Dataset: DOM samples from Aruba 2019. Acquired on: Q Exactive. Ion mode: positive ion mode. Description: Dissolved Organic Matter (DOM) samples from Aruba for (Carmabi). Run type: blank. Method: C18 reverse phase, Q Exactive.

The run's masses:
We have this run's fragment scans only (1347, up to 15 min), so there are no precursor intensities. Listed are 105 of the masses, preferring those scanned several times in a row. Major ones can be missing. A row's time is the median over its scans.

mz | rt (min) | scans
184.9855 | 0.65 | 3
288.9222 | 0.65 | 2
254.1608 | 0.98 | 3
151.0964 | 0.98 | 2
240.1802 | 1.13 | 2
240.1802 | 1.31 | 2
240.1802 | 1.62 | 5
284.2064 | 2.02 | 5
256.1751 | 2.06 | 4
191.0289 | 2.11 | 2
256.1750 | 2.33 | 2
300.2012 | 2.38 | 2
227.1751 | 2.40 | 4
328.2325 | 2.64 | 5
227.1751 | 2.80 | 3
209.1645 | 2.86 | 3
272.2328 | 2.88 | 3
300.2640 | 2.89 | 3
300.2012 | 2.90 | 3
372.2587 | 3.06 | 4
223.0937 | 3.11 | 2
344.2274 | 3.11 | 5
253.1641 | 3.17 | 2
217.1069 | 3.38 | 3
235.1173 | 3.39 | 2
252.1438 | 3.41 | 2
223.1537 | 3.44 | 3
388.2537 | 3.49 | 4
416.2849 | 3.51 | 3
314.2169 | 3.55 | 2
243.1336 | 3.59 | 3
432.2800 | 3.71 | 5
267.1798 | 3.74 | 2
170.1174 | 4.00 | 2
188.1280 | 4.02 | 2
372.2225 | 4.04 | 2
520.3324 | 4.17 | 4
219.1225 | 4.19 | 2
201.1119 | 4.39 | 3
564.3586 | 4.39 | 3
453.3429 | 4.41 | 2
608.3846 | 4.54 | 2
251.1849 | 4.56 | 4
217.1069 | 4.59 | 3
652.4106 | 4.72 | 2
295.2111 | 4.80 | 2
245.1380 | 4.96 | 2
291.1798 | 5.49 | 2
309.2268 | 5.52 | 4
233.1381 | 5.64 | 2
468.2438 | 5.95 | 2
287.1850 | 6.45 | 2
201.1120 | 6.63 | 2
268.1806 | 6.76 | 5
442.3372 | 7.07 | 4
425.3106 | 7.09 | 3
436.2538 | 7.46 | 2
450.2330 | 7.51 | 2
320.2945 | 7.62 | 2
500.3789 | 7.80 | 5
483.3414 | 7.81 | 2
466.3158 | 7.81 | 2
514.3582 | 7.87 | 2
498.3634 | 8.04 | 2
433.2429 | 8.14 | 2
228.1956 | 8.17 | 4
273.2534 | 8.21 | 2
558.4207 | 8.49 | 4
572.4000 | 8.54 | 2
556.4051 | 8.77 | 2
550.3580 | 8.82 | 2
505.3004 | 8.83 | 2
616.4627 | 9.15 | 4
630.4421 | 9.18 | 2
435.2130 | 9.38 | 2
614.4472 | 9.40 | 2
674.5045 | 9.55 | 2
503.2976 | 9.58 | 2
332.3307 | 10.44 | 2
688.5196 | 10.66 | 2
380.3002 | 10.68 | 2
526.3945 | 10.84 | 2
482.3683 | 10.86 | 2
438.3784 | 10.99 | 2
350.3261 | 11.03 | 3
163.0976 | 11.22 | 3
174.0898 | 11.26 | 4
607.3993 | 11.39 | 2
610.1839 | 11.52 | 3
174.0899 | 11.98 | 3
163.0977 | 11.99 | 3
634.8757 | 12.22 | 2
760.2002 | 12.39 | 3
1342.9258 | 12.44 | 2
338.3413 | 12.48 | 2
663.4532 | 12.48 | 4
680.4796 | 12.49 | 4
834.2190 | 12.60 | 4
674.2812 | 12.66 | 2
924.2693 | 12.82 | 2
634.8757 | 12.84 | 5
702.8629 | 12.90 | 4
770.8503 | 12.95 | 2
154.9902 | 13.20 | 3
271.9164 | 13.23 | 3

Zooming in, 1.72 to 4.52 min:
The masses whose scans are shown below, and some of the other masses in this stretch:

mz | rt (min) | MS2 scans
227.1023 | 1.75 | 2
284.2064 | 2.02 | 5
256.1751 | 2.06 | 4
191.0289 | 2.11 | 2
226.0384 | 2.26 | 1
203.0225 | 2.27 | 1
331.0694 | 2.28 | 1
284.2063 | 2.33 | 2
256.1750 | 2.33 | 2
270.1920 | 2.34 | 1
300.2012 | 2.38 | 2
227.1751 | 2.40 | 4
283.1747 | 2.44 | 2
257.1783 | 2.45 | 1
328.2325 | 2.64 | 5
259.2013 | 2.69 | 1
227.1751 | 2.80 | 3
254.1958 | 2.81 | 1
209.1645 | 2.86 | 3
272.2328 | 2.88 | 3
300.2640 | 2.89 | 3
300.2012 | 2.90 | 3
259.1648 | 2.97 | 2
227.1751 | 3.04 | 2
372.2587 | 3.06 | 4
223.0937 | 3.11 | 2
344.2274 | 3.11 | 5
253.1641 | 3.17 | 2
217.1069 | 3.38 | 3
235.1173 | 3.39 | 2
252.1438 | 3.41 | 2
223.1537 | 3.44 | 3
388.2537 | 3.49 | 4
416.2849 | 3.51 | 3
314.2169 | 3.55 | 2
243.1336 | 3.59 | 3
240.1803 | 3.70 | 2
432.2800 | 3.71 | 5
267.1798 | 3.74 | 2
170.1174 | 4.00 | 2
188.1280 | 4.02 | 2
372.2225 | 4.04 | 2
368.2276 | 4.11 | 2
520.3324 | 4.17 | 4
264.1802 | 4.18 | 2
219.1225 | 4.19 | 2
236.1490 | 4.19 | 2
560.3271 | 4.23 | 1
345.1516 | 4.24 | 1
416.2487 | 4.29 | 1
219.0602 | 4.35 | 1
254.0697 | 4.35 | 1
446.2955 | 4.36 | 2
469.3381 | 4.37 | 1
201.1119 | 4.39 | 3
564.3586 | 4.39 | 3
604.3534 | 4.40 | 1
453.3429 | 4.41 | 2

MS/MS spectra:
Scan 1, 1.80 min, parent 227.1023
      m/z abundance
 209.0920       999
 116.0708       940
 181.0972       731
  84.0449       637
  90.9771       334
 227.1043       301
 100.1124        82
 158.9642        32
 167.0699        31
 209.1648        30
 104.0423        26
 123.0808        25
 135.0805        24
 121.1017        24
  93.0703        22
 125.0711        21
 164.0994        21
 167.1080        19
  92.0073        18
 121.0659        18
Tentatively PyroGlu-Pro, O=C1CCC(C(=O)N2CCCC2C(=O)O)N1 or a related isomer (C10H14N2O4, [M+H]+). (p = 0.52). Class: Carboxylic acids and derivatives.
Fragment ions:
- 227.1043 C10H15N2O4+ precursor
- 209.0920 C10H13N2O3+
- 181.0972 C9H13N2O2+
- 116.0708 C5H10NO2+
- 84.0449 C4H6NO+

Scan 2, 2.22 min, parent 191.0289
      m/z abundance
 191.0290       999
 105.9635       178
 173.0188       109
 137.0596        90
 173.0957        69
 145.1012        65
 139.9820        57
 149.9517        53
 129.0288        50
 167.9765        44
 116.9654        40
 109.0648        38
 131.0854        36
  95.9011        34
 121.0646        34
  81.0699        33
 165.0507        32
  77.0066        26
Precursor loses H2O to 173.0188.

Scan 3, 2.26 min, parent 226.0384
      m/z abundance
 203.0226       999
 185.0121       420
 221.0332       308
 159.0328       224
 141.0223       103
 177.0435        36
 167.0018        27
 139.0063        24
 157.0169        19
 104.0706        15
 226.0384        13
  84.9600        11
Probably not a sample metabolite as such: calcium adduct ion, CaC8H12NO4+. (p = 0.88)

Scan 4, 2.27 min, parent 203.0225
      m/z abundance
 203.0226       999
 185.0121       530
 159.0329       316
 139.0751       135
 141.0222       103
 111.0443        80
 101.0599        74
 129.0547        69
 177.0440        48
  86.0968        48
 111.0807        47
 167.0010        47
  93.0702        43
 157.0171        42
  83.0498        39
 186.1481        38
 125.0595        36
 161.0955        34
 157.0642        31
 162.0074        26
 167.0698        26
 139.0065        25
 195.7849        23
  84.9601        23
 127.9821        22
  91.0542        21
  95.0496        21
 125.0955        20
Likely formula C7H7ClN2O3 ([M+H]+, ion C7H8ClN2O3+). (p = 0.80).
Fragment ions:
- 203.0226 C7H8ClN2O3+ precursor
- 185.0121 C7H6ClN2O2+
- 167.0010 C7H4ClN2O+
- 159.0329 C6H8ClN2O+
- 157.0171 C6H6ClN2O+
- 141.0222 C6H6ClN2+
- 139.0065 C6H4ClN2+
- 111.0443 C6H7O2+
- 83.0498 C5H7O+

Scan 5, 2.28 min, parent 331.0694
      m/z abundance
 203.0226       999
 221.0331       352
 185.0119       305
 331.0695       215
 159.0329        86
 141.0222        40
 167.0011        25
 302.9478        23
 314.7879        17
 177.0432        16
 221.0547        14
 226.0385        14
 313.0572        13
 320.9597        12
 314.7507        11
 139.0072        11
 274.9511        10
Precursor loses C6H10O4 to 185.0119.

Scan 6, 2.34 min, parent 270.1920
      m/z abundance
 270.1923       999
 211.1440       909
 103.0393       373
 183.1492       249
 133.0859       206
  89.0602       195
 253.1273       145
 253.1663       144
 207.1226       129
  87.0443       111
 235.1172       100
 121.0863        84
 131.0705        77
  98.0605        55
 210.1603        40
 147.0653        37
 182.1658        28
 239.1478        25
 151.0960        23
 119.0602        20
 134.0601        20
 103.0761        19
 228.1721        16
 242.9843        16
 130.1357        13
Likely formula C12H23N5O2 ([M+H]+, ion C12H24N5O2+). (p = 0.71).
Chance of each structure for C12H23N5O2 [M+H]+:
- cyclo(L-Leu-Arg), CC(C)CC1NC(=O)C(CCCNC(=N)N)NC1=O: 30%
- CCC(C)C1NC(=O)C(CCCNC(=N)N)NC1=O (in silico): 5%
- not listed: 65%
Fragment ions:
- 270.1923 C12H24N5O2+ precursor
- 253.1663 C12H21N4O2+
- 211.1440 C11H19N2O2+
- 210.1603 C11H20N3O+
- 183.1492 C10H19N2O+
- 98.0605 C5H8NO+
- 87.0443 C4H7O2+

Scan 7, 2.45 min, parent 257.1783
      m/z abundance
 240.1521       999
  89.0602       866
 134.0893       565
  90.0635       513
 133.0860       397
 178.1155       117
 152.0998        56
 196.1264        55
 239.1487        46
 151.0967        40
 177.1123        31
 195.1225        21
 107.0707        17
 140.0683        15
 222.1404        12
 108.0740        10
Precursor loses NH3 to 240.1521.

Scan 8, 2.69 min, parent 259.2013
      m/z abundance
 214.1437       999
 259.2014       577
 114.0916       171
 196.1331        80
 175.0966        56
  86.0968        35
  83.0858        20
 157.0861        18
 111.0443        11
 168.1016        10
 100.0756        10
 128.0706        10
Likely formula C13H26N2O3 ([M+H]+, ion C13H27N2O3+). (p = 0.73).
Fragment ions:
- 259.2014 C13H27N2O3+ precursor
- 214.1437 C11H20NO3+
- 196.1331 C11H18NO2+
- 114.0916 C6H12NO+

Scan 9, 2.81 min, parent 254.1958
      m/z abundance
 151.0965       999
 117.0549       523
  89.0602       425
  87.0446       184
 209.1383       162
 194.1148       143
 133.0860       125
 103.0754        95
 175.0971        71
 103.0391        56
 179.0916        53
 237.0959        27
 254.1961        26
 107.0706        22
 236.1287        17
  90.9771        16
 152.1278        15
Precursor loses C2H7N to 209.1383. Small ions: 151.0965 C6H15O4+.

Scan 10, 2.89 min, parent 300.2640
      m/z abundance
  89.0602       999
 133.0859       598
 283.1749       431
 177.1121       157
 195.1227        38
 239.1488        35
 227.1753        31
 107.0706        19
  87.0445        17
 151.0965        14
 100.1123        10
Small ions: 89.0602 C4H9O2+.

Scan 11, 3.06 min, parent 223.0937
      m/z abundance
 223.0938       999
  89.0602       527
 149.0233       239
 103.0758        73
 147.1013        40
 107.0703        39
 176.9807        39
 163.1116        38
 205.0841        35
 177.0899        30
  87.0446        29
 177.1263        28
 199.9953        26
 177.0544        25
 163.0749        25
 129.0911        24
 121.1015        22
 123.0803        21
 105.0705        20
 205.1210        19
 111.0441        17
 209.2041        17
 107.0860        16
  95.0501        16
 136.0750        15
Ion formula probably C10H16NaO4+. This spectrum alone may not be enough to confirm it. (p = 0.67).
Fragment ions:
- 223.0938 C10H16NaO4+ precursor
- 205.0841 C10H14NaO3+
- 163.0749 C10H11O2+
- 147.1013 C7H15O3+
- 129.0911 C7H13O2+
- 121.1015 C9H13+
- 107.0703 C4H11O3+
- 103.0758 C5H11O2+
- 89.0602 C4H9O2+
- 87.0446 C4H7O2+

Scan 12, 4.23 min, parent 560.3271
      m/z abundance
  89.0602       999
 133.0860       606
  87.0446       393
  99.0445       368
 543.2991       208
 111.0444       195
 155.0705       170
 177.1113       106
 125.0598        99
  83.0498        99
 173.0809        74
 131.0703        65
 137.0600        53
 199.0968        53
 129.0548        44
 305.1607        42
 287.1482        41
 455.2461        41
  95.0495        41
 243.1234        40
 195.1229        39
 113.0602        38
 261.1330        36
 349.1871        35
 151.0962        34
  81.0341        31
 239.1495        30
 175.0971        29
Likely formula C24H46O13 ([M+NH4]+, ion C24H50NO13+). (p = 0.97).
Fragment ions:
- 305.1607 C14H25O7+
- 199.0968 C10H15O4+
- 173.0809 C8H13O4+
- 155.0705 C8H11O3+
- 137.0600 C8H9O2+
- 133.0860 C6H13O3+
- 131.0703 C6H11O3+
- 129.0548 C6H9O3+
- 125.0598 C7H9O2+
- 111.0444 C6H7O2+
- 99.0445 C5H7O2+
- 95.0495 C6H7O+
- 89.0602 C4H9O2+
- 87.0446 C4H7O2+
- 83.0498 C5H7O+

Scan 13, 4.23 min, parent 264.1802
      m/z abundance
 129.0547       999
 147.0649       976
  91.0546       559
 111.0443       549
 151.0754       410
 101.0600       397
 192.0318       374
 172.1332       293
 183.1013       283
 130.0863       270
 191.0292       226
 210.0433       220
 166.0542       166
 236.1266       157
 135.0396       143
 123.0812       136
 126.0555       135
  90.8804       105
Ion formula probably C12H26NO5+. (p = 0.51).
Fragment ions:
- 183.1013 C10H15O3+
- 172.1332 C9H18NO2+
- 151.0754 C9H11O2+
- 147.0649 C6H11O4+
- 130.0863 C6H12NO2+
- 129.0547 C6H9O3+
- 126.0555 C6H8NO2+
- 123.0812 C8H11O+
- 111.0443 C6H7O2+
- 101.0600 C5H9O2+
- 91.0546 C7H7+

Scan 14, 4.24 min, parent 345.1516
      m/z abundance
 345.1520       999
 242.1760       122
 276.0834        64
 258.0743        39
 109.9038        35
The ion is C14H26NaO8+. This ion alone may not settle the call.

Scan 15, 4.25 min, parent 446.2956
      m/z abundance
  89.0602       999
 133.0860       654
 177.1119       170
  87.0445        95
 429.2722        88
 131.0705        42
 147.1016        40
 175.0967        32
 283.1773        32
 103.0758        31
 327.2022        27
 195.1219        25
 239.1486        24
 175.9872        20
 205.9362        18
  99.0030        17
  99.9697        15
Likely formula C19H40O10 ([M+NH4]+, ion C19H44NO10+). (p = 0.99). Class: Organooxygen compounds.
Chance of each structure for C19H40O10 [M+NH4]+:
- CC(O)COCCOCCOCCOCCOCCOCCOCCOCCO: 27%
- CC(CO)OCCOCCOCCOCCOCCOCCOCCOCCO (in silico): 9%
- nonaethylene glycol monomethyl ether, COCCOCCOCCOCCOCCOCCOCCOCCOCCO: 7%
- OCCCOCCOCCOCCOCCOCCOCCOCCOCCO (in silico): 4%
- not listed: 53%
Fragment ions:
- 177.1119 C8H17O4+
- 133.0860 C6H13O3+
- 131.0705 C6H11O3+
- 89.0602 C4H9O2+
- 87.0445 C4H7O2+

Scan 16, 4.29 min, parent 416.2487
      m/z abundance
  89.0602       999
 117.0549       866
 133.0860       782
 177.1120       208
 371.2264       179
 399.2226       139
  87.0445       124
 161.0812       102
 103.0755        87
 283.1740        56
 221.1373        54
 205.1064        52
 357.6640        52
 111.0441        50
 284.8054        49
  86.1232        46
Likely formula C17H34O10 ([M+NH4]+, ion C17H38NO10+). (p = 0.90).
Chance of each structure for C17H34O10 [M+NH4]+:
- O=COCCOCCOCCOCCOCCOCCOCCOCCO (in silico): 20%
- not listed: 80%
Fragment ions:
- 399.2226 C17H35O10+
- 205.1064 C9H17O5+
- 177.1120 C8H17O4+
- 161.0812 C7H13O4+
- 133.0860 C6H13O3+
- 117.0549 C5H9O3+
- 111.0441 C6H7O2+
- 103.0755 C5H11O2+
- 89.0602 C4H9O2+
- 87.0445 C4H7O2+

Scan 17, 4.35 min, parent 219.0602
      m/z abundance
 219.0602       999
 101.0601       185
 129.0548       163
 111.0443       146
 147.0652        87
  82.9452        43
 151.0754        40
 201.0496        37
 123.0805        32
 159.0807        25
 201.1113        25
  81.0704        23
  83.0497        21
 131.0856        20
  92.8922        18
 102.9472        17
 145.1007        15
Precursor loses H2O to 201.0496. Small ions: 147.0652 C6H11O4+, 131.0856 C10H11+.

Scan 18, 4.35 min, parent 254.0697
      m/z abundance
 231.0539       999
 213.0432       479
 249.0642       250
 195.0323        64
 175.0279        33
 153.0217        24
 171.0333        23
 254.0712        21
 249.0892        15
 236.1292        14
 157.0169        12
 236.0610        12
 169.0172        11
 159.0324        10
Likely metal adduct ion. (p = 0.73)

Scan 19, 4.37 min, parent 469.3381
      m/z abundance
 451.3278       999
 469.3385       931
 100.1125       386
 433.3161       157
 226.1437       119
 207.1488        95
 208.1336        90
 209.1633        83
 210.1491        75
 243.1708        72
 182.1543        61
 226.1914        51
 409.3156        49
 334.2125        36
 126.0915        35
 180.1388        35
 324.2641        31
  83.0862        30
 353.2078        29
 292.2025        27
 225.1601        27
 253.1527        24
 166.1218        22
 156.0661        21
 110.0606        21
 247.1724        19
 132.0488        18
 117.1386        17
Likely formula C24H44N4O5 ([M+H]+, ion C24H45N4O5+). (p = 0.97). Class: Lactams.
Fragment ions:
- 469.3385 C24H45N4O5+ precursor
- 451.3278 C24H43N4O4+
- 243.1708 C12H23N2O3+
- 226.1914 C12H24N3O+
- 226.1437 C12H20NO3+
- 210.1491 C12H20NO2+
- 208.1336 C12H18NO2+
- 207.1488 C12H19N2O+
- 182.1543 C11H20NO+
- 100.1125 C6H14N+

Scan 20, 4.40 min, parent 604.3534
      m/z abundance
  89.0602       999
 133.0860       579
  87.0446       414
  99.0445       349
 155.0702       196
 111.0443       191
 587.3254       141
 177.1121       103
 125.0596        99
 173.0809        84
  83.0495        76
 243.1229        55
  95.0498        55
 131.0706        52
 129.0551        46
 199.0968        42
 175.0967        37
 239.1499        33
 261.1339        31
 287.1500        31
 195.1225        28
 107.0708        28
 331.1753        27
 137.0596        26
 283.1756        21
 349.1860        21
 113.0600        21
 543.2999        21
Likely formula C26H50O14 ([M+NH4]+, ion C26H54NO14+). (p = 0.97).
Fragment ions:
- 243.1229 C12H19O5+
- 199.0968 C10H15O4+
- 177.1121 C8H17O4+
- 173.0809 C8H13O4+
- 155.0702 C8H11O3+
- 133.0860 C6H13O3+
- 131.0706 C6H11O3+
- 129.0551 C6H9O3+
- 125.0596 C7H9O2+
- 111.0443 C6H7O2+
- 99.0445 C5H7O2+
- 95.0498 C6H7O+
- 89.0602 C4H9O2+
- 87.0446 C4H7O2+
- 83.0495 C5H7O+

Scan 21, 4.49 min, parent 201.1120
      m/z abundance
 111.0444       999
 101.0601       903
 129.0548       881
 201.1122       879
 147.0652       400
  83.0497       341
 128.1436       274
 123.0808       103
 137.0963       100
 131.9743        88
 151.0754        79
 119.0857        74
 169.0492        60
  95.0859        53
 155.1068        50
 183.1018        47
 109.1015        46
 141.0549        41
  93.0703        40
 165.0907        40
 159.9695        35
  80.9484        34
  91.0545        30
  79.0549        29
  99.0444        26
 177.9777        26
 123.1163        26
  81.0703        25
The ion is C10H17O4+. Possibly formed in the source. (p = 1.00).
Fragment ions:
- 201.1122 C10H17O4+ precursor
- 183.1018 C10H15O3+
- 155.1068 C9H15O2+
- 151.0754 C9H11O2+
- 147.0652 C6H11O4+
- 141.0549 C7H9O3+
- 137.0963 C9H13O+
- 129.0548 C6H9O3+
- 123.0808 C8H11O+
- 119.0857 C9H11+
- 111.0444 C6H7O2+
- 109.1015 C8H13+
- 101.0601 C5H9O2+
- 95.0859 C7H11+
- 93.0703 C7H9+
- 83.0497 C5H7O+

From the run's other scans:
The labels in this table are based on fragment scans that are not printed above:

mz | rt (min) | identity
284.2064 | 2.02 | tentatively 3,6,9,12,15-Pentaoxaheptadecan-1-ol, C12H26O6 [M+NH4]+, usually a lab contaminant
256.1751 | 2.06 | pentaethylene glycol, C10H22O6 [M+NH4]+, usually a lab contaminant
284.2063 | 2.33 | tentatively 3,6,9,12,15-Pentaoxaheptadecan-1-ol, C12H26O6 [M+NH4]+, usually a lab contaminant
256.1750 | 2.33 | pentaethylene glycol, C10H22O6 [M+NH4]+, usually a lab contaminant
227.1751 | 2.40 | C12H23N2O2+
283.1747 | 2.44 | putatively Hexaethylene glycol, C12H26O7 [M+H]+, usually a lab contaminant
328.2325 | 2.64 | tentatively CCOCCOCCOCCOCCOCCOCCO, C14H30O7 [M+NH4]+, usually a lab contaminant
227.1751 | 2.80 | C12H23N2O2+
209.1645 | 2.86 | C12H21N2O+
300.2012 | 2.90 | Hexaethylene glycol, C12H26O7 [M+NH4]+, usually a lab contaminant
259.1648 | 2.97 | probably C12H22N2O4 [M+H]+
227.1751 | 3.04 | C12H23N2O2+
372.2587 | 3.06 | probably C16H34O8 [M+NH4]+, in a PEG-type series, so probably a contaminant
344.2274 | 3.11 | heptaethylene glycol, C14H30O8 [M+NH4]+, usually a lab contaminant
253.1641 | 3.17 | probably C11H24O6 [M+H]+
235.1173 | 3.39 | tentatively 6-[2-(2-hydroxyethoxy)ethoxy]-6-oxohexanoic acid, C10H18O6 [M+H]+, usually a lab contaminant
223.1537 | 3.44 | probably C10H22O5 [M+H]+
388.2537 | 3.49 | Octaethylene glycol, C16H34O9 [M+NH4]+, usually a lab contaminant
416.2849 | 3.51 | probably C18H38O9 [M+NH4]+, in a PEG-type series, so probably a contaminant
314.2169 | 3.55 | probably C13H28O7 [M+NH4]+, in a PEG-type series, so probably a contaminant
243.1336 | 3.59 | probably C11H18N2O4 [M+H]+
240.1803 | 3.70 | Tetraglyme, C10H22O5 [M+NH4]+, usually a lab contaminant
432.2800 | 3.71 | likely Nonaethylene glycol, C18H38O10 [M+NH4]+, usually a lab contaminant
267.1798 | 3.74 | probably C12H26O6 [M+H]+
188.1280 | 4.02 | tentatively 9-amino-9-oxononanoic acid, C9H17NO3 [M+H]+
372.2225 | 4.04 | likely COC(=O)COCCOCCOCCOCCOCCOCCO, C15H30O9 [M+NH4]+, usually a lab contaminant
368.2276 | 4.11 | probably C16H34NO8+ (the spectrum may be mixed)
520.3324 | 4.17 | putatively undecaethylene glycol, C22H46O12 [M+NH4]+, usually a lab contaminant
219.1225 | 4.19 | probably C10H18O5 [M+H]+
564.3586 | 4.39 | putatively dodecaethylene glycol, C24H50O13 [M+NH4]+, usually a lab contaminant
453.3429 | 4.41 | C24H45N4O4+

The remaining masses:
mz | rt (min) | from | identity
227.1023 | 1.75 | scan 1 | tentatively PyroGlu-Pro or an isomer, C10H14N2O4 [M+H]+
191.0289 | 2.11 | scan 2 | unknown
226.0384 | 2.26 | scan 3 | probably a calcium adduct ion
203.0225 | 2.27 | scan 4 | probably C7H7ClN2O3 [M+H]+
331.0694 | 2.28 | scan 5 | unknown
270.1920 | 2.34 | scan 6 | probably C12H23N5O2 [M+H]+
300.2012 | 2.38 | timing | probably [M+NH4]+ of the molecule that gives 283.1747 (putatively Hexaethylene glycol), usually a lab contaminant
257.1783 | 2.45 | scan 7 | unknown
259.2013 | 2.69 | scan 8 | probably C13H26N2O3 [M+H]+
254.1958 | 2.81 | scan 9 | unknown
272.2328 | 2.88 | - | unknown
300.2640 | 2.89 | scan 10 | unknown
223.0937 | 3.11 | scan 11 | tentatively C10H16NaO4+
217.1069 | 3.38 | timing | probably [M+H-H2O]+ of the molecule that gives 235.1173 (C10H18O6), usually a lab contaminant
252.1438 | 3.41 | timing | probably [M+NH4]+ of the molecule that gives 235.1173 (C10H18O6), usually a lab contaminant
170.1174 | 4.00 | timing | probably [M+H-H2O]+ of the molecule that gives 188.1280 (tentatively 9-amino-9-oxononanoic acid)
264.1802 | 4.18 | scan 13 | tentatively C12H26NO5+
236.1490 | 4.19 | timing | probably [M+NH4]+ of the molecule that gives 219.1225 (C10H18O5)
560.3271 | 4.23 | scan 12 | probably C24H46O13 [M+NH4]+, in a PEG-type series, so probably a contaminant
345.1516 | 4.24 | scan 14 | probably C14H26NaO8+
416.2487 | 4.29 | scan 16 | probably C17H34O10 [M+NH4]+
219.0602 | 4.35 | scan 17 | unknown
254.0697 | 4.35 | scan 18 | probably a metal adduct ion
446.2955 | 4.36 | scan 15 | probably C19H40O10 [M+NH4]+, in a PEG-type series, so probably a contaminant
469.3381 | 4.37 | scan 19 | probably C24H44N4O5 [M+H]+
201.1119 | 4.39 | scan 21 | C10H17O4+
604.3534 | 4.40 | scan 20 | probably C26H50O14 [M+NH4]+, in a PEG-type series, so probably a contaminant

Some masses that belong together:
- At 2.44 min, 2 masses probably come from one molecule, putatively Hexaethylene glycol (C12H26O7), usually a lab contaminant: 283.1747 [M+H]+ and 300.2012 [M+NH4]+.
- At 3.39 min, 3 masses probably come from one molecule, tentatively 6-[2-(2-hydroxyethoxy)ethoxy]-6-oxohexanoic acid (C10H18O6), usually a lab contaminant: 235.1173 [M+H]+, 252.1438 [M+NH4]+ and 217.1069 [M+H-H2O]+.
- At 4.02 min, 2 masses probably come from one molecule, tentatively 9-amino-9-oxononanoic acid (C9H17NO3): 188.1280 [M+H]+ and 170.1174 [M+H-H2O]+.
- At 4.19 min, 2 masses probably come from one molecule, C10H18O5: 219.1225 [M+H]+ and 236.1490 [M+NH4]+.